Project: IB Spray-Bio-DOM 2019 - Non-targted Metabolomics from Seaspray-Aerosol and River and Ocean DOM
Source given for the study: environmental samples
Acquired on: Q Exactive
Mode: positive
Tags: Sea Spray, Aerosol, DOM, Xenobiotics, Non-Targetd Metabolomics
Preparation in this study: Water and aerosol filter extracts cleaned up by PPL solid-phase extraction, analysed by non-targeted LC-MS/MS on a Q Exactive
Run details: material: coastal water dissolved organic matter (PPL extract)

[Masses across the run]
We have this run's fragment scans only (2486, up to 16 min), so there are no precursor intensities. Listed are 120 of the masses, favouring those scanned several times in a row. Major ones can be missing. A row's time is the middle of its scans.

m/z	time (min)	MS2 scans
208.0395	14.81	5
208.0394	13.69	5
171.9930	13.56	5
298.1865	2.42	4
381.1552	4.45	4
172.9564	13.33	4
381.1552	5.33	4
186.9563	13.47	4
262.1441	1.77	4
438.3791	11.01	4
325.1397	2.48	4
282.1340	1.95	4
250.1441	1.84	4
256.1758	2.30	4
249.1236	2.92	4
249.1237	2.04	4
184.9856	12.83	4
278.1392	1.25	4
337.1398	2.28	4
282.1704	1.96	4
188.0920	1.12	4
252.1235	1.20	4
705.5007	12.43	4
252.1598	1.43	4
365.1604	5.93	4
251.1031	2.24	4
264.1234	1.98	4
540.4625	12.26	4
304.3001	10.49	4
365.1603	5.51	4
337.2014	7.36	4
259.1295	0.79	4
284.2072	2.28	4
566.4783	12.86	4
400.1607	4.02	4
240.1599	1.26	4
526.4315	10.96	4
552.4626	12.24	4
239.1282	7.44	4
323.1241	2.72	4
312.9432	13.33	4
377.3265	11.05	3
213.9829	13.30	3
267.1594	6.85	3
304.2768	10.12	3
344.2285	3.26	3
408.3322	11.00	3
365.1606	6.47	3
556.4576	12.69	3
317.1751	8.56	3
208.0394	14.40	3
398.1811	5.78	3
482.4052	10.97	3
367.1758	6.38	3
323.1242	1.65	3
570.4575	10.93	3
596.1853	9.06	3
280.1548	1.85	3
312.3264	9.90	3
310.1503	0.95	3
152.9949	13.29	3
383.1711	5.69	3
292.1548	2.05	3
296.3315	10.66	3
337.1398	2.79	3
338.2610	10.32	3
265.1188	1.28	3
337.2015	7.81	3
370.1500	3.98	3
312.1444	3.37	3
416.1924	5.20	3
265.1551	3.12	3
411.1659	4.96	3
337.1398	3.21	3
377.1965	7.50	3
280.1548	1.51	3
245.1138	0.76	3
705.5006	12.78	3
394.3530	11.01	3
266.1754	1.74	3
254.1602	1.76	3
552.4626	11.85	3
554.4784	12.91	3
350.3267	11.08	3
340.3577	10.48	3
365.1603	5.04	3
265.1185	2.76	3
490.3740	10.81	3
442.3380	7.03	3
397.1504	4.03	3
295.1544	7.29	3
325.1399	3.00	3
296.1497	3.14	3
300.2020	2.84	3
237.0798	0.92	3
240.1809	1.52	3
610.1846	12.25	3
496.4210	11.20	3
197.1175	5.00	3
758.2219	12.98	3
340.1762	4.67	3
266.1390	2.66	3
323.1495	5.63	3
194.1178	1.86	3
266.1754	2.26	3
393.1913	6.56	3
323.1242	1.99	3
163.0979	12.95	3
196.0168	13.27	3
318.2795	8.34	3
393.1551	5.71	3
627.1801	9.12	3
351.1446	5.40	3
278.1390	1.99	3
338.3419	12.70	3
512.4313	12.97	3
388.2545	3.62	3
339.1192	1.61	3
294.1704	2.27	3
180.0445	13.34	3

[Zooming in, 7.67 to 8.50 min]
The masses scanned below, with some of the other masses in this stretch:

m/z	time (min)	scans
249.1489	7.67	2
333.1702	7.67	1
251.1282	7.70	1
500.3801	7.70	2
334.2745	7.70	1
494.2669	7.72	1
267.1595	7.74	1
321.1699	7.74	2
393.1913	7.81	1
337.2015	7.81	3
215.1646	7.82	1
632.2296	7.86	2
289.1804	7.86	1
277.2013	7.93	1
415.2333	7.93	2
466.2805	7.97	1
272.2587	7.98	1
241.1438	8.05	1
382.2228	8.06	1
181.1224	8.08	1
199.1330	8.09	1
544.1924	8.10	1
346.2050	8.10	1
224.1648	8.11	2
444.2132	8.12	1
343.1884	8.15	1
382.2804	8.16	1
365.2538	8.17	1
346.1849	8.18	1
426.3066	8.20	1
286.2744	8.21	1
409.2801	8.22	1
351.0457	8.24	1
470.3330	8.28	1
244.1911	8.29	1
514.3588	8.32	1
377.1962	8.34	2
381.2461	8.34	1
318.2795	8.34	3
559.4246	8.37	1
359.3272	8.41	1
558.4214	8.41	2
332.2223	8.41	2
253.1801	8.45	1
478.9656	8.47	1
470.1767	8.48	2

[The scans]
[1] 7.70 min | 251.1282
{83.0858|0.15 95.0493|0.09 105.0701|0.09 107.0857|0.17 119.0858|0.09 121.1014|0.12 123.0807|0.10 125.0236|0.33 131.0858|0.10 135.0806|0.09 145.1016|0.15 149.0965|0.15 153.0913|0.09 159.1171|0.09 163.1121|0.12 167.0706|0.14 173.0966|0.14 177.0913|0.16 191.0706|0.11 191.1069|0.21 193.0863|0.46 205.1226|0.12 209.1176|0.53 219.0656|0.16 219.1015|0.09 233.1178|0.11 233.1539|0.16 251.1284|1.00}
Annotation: Composition C14H19O4+; not identified further.
Annotated peaks: m/z 83.0858 C6H11+; m/z 95.0493 C6H7O+; m/z 105.0701 C8H9+; m/z 107.0857 C8H11+; m/z 119.0858 C9H11+; m/z 121.1014 C9H13+; m/z 123.0807 C8H11O+; m/z 125.0236 C6H5O3+; m/z 131.0858 C10H11+; m/z 135.0806 C9H11O+; m/z 145.1016 C11H13+; m/z 149.0965 C10H13O+; m/z 153.0913 C9H13O2+ loss of C5H6O2; m/z 159.1171 C12H15+ loss of C2H4O4; m/z 163.1121 C11H15O+ loss of C3H4O3; m/z 167.0706 C9H11O3+ loss of C5H8O; m/z 173.0966 C12H13O+ loss of C2H6O3; m/z 177.0913 C11H13O2+ loss of C3H6O2; m/z 191.0706 C11H11O3+ loss of C3H8O; m/z 191.1069 C12H15O2+ loss of C2H4O2; m/z 193.0863 C11H13O3+ loss of C3H6O; m/z 205.1226 C13H17O2+ loss of CH2O2; m/z 209.1176 C12H17O3+ loss of C2H2O; m/z 219.1015 C13H15O3+ loss of CH4O; m/z 233.1178 C14H17O3+ loss of H2O; m/z 251.1284 C14H19O4+ precursor

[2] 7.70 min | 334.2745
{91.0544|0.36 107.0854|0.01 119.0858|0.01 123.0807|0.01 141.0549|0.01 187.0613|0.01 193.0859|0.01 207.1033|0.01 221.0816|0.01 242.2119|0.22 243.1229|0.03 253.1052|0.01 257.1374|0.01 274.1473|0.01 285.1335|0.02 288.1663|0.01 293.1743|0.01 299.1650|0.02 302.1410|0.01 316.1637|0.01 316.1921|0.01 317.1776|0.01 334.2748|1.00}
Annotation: Likely formula C21H36NO2 ([M]+, ion C21H36NO2+). A better scan would help confirm this.
Annotated peaks: m/z 91.0544 C7H7+; m/z 242.2119 C14H28NO2+ loss of C7H8; m/z 334.2748 C21H36NO2+ precursor
Chance of each structure for C21H36NO2 [M]+: 20% C[N+](C)(CCCCCCCCCCCC(=O)O)Cc1ccccc1 (in silico); 80% none of these

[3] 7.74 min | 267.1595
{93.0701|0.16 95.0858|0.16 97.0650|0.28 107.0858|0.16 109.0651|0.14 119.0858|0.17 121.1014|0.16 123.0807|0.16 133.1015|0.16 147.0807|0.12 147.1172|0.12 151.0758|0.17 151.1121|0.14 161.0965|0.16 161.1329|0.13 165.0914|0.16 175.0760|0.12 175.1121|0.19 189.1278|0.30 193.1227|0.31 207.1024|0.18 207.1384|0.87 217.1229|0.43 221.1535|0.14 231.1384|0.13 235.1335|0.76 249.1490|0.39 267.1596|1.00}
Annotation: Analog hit: Methyl jasmonate | CCC=CCC1C(=O)CCC1CC(=O)OC | [M+H]+ | delta +42.0106 | +C2H2O. So [M+H]+ of C15H22O4. The formula is firmer than the structure.
Annotated peaks: m/z 93.0701 C7H9+; m/z 95.0858 C7H11+; m/z 97.0650 C6H9O+; m/z 107.0858 C8H11+; m/z 109.0651 C7H9O+; m/z 119.0858 C9H11+; m/z 121.1014 C9H13+; m/z 123.0807 C8H11O+; m/z 133.1015 C10H13+; m/z 147.0807 C10H11O+; m/z 147.1172 C11H15+; m/z 151.0758 C9H11O2+; m/z 151.1121 C10H15O+; m/z 161.0965 C11H13O+; m/z 161.1329 C12H17+; m/z 165.0914 C10H13O2+; m/z 175.1121 C12H15O+ loss of C3H8O3; m/z 189.1278 C13H17O+ loss of C2H6O3; m/z 193.1227 C12H17O2+ loss of C3H6O2; m/z 207.1024 C12H15O3+ loss of C3H8O; m/z 207.1384 C13H19O2+ loss of C2H4O2; m/z 217.1229 C14H17O2+; m/z 231.1384 C15H19O2+ loss of 2 H2O; m/z 235.1335 C14H19O3+ loss of CH4O; m/z 249.1490 C15H21O3+ loss of H2O; m/z 267.1596 C15H23O4+ precursor

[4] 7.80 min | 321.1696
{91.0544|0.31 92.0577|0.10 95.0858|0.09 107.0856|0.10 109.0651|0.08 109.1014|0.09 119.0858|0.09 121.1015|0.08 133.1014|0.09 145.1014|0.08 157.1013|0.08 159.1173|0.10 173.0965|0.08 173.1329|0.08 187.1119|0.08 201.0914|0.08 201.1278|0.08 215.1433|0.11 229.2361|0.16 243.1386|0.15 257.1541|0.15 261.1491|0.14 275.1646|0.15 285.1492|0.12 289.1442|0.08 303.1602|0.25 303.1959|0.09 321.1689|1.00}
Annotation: Likely formula C18H24O5 ([M+H]+, ion C18H25O5+).
Annotated peaks: m/z 91.0544 C7H7+; m/z 95.0858 C7H11+; m/z 107.0856 C8H11+; m/z 109.0651 C7H9O+; m/z 109.1014 C8H13+; m/z 119.0858 C9H11+; m/z 121.1015 C9H13+; m/z 133.1014 C10H13+; m/z 145.1014 C11H13+; m/z 157.1013 C12H13+; m/z 159.1173 C12H15+; m/z 173.0965 C12H13O+; m/z 173.1329 C13H17+; m/z 187.1119 C13H15O+; m/z 201.0914 C13H13O2+; m/z 201.1278 C14H17O+; m/z 215.1433 C15H19O+; m/z 243.1386 C16H19O2+ loss of C2H6O3; m/z 257.1541 C17H21O2+ loss of CH2O2 + H2O; m/z 261.1491 C16H21O3+ loss of C2H4O2; m/z 275.1646 C17H23O3+ loss of CH2O2; m/z 285.1492 C18H21O3+ loss of 2 H2O; m/z 289.1442 C17H21O4+ loss of CH4O; m/z 303.1602 C18H23O4+ loss of H2O; m/z 321.1689 C18H25O5+ precursor

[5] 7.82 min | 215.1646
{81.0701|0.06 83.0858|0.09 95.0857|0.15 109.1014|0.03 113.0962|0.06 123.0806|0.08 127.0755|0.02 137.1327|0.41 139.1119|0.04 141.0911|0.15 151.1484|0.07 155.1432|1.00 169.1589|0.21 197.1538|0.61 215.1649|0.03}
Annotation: Likely formula C12H22O3 ([M+H]+, ion C12H23O3+).
Annotated peaks: m/z 81.0701 C6H9+; m/z 83.0858 C6H11+; m/z 95.0857 C7H11+; m/z 113.0962 C7H13O+; m/z 137.1327 C10H17+ loss of C2H6O3; m/z 141.0911 C8H13O2+ loss of C4H10O; m/z 151.1484 C11H19+ loss of CH2O2 + H2O; m/z 155.1432 C10H19O+ loss of C2H4O2; m/z 169.1589 C11H21O+ loss of CH2O2; m/z 197.1538 C12H21O2+ loss of H2O; m/z 215.1649 C12H23O3+ precursor

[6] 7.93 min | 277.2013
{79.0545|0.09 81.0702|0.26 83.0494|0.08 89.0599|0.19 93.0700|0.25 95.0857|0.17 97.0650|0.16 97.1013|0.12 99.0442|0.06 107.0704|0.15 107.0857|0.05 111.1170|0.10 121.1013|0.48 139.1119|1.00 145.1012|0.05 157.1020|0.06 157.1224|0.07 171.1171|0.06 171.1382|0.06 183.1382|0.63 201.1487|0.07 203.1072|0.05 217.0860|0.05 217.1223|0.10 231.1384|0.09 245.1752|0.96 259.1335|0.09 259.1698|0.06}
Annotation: Likely formula C14H28O5 ([M+H]+, ion C14H29O5+).
Annotated peaks: m/z 79.0545 C6H7+; m/z 81.0702 C6H9+; m/z 83.0494 C5H7O+; m/z 89.0599 C4H9O2+; m/z 93.0700 C7H9+; m/z 95.0857 C7H11+; m/z 97.0650 C6H9O+; m/z 97.1013 C7H13+; m/z 99.0442 C5H7O2+; m/z 107.0704 C4H11O3+; m/z 107.0857 C8H11+; m/z 111.1170 C8H15+; m/z 121.1013 C9H13+; m/z 139.1119 C9H15O+; m/z 145.1012 C11H13+; m/z 157.1224 C9H17O2+; m/z 171.1382 C10H19O2+; m/z 183.1382 C11H19O2+; m/z 201.1487 C11H21O3+ loss of C3H8O2; m/z 245.1752 C13H25O4+ loss of CH4O

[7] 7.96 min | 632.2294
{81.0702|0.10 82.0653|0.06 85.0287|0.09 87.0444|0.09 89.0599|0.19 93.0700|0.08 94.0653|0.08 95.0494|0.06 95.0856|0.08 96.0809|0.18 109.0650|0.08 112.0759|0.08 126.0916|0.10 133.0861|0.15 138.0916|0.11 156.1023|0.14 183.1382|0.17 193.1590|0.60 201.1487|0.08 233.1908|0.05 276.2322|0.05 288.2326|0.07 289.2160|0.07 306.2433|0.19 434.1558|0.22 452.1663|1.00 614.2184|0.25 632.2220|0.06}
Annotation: Precursor loses H2O to 614.2184, C6H12O6 to 452.1663. Formula candidates: C38H34NO8+, score 0.80. Under C38H34NO8+: fragments: 614.2184 C38H32NO7+, 452.1663 C32H22NO2+, 434.1558 C32H20NO+, 193.1590 C13H21O+, 183.1382 C11H19O2+, 156.1023 C8H14NO2+, 138.0916 C8H12NO+, 126.0916 C7H12NO+, 112.0759 C6H10NO+, 109.0650 C7H9O+, 96.0809 C6H10N+, 95.0856 C7H11+, 95.0494 C6H7O+, 94.0653 C6H8N+, 93.0700 C7H9+, 87.0444 C4H7O2+, 85.0287 C4H5O2+, 82.0653 C5H8N+, 81.0702 C6H9+.

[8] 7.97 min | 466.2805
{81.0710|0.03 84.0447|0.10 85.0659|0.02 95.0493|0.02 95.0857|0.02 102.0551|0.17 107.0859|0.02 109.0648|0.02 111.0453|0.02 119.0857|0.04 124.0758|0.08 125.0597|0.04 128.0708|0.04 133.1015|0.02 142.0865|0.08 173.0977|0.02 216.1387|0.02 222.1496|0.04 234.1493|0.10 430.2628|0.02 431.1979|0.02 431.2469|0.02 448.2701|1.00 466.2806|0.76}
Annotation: Composition C25H40NO7+; not identified further.
Annotated peaks: m/z 84.0447 C4H6NO+; m/z 102.0551 C4H8NO2+; m/z 119.0857 C9H11+; m/z 124.0758 C7H10NO+; m/z 142.0865 C7H12NO2+; m/z 222.1496 C13H20NO2+; m/z 234.1493 C14H20NO2+; m/z 448.2701 C25H38NO6+ loss of H2O; m/z 466.2806 C25H40NO7+ precursor

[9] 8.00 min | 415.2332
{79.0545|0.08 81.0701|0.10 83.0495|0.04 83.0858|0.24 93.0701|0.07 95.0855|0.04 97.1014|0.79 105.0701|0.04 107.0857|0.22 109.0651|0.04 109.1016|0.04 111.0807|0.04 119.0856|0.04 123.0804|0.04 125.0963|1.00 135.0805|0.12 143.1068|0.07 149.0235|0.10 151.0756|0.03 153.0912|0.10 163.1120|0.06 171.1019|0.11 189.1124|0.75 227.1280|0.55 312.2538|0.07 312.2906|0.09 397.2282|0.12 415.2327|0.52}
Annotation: Composition C21H35O8+; not identified further.
Annotated peaks: m/z 79.0545 C6H7+; m/z 81.0701 C6H9+; m/z 83.0495 C5H7O+; m/z 83.0858 C6H11+; m/z 93.0701 C7H9+; m/z 97.1014 C7H13+; m/z 107.0857 C8H11+; m/z 111.0807 C7H11O+; m/z 119.0856 C9H11+; m/z 125.0963 C8H13O+; m/z 135.0805 C9H11O+; m/z 143.1068 C8H15O2+; m/z 149.0235 C8H5O3+; m/z 153.0912 C9H13O2+; m/z 163.1120 C11H15O+; m/z 171.1019 C9H15O3+; m/z 189.1124 C9H17O4+; m/z 227.1280 C12H19O4+; m/z 415.2327 C21H35O8+ precursor

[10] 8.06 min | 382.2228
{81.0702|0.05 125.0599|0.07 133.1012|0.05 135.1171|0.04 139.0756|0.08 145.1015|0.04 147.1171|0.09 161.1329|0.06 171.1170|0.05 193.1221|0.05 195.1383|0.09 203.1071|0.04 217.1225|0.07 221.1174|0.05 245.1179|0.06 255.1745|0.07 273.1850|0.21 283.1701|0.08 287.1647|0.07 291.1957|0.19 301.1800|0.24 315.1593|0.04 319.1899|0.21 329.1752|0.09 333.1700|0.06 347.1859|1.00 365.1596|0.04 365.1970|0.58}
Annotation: Likely formula C20H28O6 ([M+NH4]+, ion C20H32NO6+).
Annotated peaks: m/z 81.0702 C6H9+; m/z 125.0599 C7H9O2+; m/z 133.1012 C10H13+; m/z 135.1171 C10H15+; m/z 139.0756 C8H11O2+; m/z 145.1015 C11H13+; m/z 147.1171 C11H15+; m/z 161.1329 C12H17+; m/z 171.1170 C13H15+; m/z 193.1221 C12H17O2+; m/z 195.1383 C12H19O2+; m/z 203.1071 C13H15O2+; m/z 217.1225 C14H17O2+; m/z 221.1174 C13H17O3+; m/z 255.1745 C18H23O+; m/z 273.1850 C18H25O2+; m/z 283.1701 C19H23O2+; m/z 287.1647 C18H23O3+; m/z 291.1957 C18H27O3+ loss of C2H5NO3; m/z 301.1800 C19H25O3+; m/z 315.1593 C19H23O4+; m/z 319.1899 C19H27O4+ loss of CH5NO2; m/z 329.1752 C20H25O4+ loss of 2 H2O + NH3; m/z 333.1700 C19H25O5+; m/z 347.1859 C20H27O5+ loss of H2O + NH3; m/z 365.1970 C20H29O6+ loss of NH3

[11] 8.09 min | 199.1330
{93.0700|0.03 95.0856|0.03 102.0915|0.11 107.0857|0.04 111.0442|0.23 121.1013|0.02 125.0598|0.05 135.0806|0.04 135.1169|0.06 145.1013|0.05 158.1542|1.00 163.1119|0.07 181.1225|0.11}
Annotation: Likely formula C11H18O3 ([M+H]+, ion C11H19O3+). Much of the strong signal is not assigned to this ion.

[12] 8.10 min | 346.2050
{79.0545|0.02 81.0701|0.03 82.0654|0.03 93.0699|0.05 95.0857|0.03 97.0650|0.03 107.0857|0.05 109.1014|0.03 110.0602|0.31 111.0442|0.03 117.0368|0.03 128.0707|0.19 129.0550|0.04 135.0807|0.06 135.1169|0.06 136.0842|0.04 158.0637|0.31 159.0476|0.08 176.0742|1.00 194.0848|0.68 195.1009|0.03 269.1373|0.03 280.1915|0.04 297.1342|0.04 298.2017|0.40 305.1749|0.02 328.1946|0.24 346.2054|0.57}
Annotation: Tentative composition C17H32NO4S+.
Annotated peaks: m/z 93.0699 C7H9+; m/z 107.0857 C8H11+; m/z 110.0602 C6H8NO+; m/z 128.0707 C6H10NO2+; m/z 135.0807 C9H11O+; m/z 135.1169 C10H15+; m/z 158.0637 C7H12NOS+; m/z 159.0476 C7H11O2S+; m/z 176.0742 C7H14NO2S+; m/z 194.0848 C7H16NO3S+; m/z 298.2017 C16H28NO4+ loss of CH4S; m/z 328.1946 C17H30NO3S+ loss of H2O; m/z 346.2054 C17H32NO4S+ precursor

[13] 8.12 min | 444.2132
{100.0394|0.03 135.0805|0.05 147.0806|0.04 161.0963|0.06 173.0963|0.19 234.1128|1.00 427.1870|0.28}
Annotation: Composition C23H30N3O6+; not identified further. Class: Benzene and substituted derivatives.
Annotated peaks: m/z 135.0805 C9H11O+; m/z 161.0963 C11H13O+; m/z 173.0963 C12H13O+; m/z 234.1128 C13H16NO3+; m/z 427.1870 C23H27N2O6+ loss of NH3

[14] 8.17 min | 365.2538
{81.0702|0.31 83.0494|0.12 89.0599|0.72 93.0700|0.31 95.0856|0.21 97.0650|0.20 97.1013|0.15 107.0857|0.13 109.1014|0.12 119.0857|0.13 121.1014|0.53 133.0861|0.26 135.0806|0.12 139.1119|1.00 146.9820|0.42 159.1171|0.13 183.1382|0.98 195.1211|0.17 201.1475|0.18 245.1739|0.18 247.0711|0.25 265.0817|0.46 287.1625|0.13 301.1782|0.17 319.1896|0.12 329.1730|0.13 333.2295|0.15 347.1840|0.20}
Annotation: Likely formula C18H36O7 ([M+H]+, ion C18H37O7+).
Annotated peaks: m/z 81.0702 C6H9+; m/z 83.0494 C5H7O+; m/z 89.0599 C4H9O2+; m/z 93.0700 C7H9+; m/z 95.0856 C7H11+; m/z 97.0650 C6H9O+; m/z 97.1013 C7H13+; m/z 107.0857 C8H11+; m/z 109.1014 C8H13+; m/z 119.0857 C9H11+; m/z 121.1014 C9H13+; m/z 133.0861 C6H13O3+; m/z 135.0806 C9H11O+; m/z 139.1119 C9H15O+; m/z 159.1171 C12H15+; m/z 183.1382 C11H19O2+

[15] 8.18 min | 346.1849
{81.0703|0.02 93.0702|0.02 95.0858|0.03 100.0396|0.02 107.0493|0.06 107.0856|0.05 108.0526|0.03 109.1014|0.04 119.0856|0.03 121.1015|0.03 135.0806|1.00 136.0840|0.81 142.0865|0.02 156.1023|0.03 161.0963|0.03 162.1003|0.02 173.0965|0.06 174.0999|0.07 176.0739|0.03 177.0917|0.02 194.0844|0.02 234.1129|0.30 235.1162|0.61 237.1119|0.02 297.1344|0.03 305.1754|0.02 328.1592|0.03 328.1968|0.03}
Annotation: By mass alone: 135.0806 C9H11O+, 107.0493 C7H7O+.

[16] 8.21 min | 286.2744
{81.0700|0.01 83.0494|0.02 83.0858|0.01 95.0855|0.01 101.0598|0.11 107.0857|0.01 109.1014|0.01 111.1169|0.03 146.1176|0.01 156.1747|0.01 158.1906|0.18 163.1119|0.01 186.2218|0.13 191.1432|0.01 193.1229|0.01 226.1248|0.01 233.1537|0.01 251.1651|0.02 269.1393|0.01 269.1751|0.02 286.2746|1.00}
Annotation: Likely formula C17H36NO2 ([M]+, ion C17H36NO2+).
Annotated peaks: m/z 81.0700 C6H9+; m/z 83.0494 C5H7O+; m/z 83.0858 C6H11+; m/z 95.0855 C7H11+; m/z 101.0598 C5H9O2+; m/z 107.0857 C8H11+; m/z 109.1014 C8H13+; m/z 111.1169 C8H15+; m/z 146.1176 C7H16NO2+; m/z 156.1747 C10H22N+; m/z 158.1906 C10H24N+; m/z 186.2218 C12H28N+; m/z 286.2746 C17H36NO2+ precursor
Chance of each structure for C17H36NO2 [M]+: 14% CCCCCCCCCC[N+](C)(C)CCCCC(=O)O (in silico); 86% none of these

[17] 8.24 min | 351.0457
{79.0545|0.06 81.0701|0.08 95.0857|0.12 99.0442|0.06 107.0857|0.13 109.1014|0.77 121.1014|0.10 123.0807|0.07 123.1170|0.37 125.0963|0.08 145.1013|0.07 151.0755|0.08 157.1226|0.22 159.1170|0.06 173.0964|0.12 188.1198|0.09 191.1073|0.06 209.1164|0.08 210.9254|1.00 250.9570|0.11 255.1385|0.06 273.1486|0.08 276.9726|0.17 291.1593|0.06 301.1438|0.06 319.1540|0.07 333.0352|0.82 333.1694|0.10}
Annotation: Precursor loses H2O to 333.0352. Formula candidates: C14H16BrN4O2+, score 0.78. The first would be C14H15BrN4O2 as [M+H]+. Under C14H16BrN4O2+: assigned ions: 333.0352 C14H14BrN4O+, 276.9726 C10H6BrN4O+, 250.9570 C8H4BrN4O+, 191.1073 C12H15O2+, 173.0964 C12H13O+, 159.1170 C12H15+, 151.0755 C9H11O2+, 145.1013 C11H13+, 125.0963 C8H13O+, 123.0807 C8H11O+, 121.1014 C9H13+, 109.1014 C8H13+, 107.0857 C8H11+, 99.0442 C5H7O2+, 95.0857 C7H11+, 81.0701 C6H9+, 79.0545 C6H7+.

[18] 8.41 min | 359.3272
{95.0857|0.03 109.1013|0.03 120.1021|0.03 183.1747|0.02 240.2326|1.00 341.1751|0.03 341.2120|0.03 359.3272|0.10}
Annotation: [M]+ of C20H43N2O3; a weak lead is CCCCCCCCCCCC(=O)NCCC[N+](C)(C)CC(O)CO or something close to it. Class: Fatty Acyls.
Annotated peaks: m/z 240.2326 C15H30NO+; m/z 359.3272 C20H43N2O3+ precursor

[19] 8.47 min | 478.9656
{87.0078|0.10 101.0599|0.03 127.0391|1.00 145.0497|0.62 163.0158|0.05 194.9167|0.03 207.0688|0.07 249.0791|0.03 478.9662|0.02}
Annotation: By mass alone: 145.0497 C6H9O4+, 127.0391 C6H7O3+, 87.0078 C3H3O3+.

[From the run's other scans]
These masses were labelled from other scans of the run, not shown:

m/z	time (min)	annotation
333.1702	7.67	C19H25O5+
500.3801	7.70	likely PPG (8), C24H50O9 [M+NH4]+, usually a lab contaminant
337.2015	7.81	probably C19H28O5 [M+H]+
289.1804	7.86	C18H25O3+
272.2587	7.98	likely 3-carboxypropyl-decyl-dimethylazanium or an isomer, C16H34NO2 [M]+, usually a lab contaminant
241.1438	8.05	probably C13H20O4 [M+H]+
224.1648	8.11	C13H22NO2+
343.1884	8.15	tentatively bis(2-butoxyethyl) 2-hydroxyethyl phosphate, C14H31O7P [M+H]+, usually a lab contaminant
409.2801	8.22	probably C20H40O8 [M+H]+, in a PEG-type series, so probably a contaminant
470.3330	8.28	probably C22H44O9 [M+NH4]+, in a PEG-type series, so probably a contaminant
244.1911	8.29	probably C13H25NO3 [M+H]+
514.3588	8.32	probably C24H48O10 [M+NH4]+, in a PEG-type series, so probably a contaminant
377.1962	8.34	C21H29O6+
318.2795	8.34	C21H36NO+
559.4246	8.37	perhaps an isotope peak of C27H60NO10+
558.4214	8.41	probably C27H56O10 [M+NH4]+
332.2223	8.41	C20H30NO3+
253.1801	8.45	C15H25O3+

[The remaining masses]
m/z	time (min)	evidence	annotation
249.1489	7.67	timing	probably [M+H-H2O]+ of the molecule that gives 267.1595 (C15H22O4)
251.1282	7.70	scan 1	C14H19O4+
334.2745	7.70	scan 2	probably C21H36NO2 [M]+
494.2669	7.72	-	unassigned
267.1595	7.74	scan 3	probably C15H22O4 [M+H]+
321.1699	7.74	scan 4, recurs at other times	probably C18H24O5 [M+H]+ (perhaps background, or a peak's tail)
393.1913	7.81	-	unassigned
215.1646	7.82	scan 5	probably C12H22O3 [M+H]+
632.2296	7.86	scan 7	unassigned
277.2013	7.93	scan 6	probably C14H28O5 [M+H]+, in a PEG-type series, so probably a contaminant
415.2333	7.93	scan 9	C21H35O8+
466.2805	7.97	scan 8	C25H40NO7+
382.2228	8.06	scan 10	probably C20H28O6 [M+NH4]+
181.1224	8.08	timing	probably [M+H-H2O]+ of the molecule that gives 199.1330 (C11H18O3)
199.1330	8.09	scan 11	probably C11H18O3 [M+H]+ (the spectrum may be mixed)
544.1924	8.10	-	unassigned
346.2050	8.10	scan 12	tentatively C17H32NO4S+
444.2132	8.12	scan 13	C23H30N3O6+
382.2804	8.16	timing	probably [M+NH4]+ of the molecule that gives 365.2538 (C18H36O7), in a PEG-type series, so probably a contaminant
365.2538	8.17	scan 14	probably C18H36O7 [M+H]+, in a PEG-type series, so probably a contaminant
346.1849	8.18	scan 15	unassigned
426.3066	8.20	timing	probably [M+NH4]+ of the molecule that gives 409.2801 (C20H40O8), in a PEG-type series, so probably a contaminant
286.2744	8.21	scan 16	probably C17H36NO2 [M]+
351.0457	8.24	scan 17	unassigned
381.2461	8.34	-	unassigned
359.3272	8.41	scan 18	tentatively CCCCCCCCCCCC(=O)NCCC[N+](C)(C)CC(O)CO or an isomer, C20H43N2O3 [M]+, usually a lab contaminant
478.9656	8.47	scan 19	unassigned
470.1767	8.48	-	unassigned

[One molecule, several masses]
- At 7.74 min, 2 masses probably come from one molecule, C15H22O4: 267.1595 [M+H]+ and 249.1489 [M+H-H2O]+.
- At 8.09 min, 2 masses probably come from one molecule, C11H18O3: 199.1330 [M+H]+ and 181.1224 [M+H-H2O]+.
- At 8.17 min, 2 masses probably come from one molecule, C18H36O7, in a PEG-type series, so probably a contaminant: 365.2538 [M+H]+ and 382.2804 [M+NH4]+.
- At 8.22 min, 2 masses probably come from one molecule, C20H40O8, in a PEG-type series, so probably a contaminant: 409.2801 [M+H]+ and 426.3066 [M+NH4]+.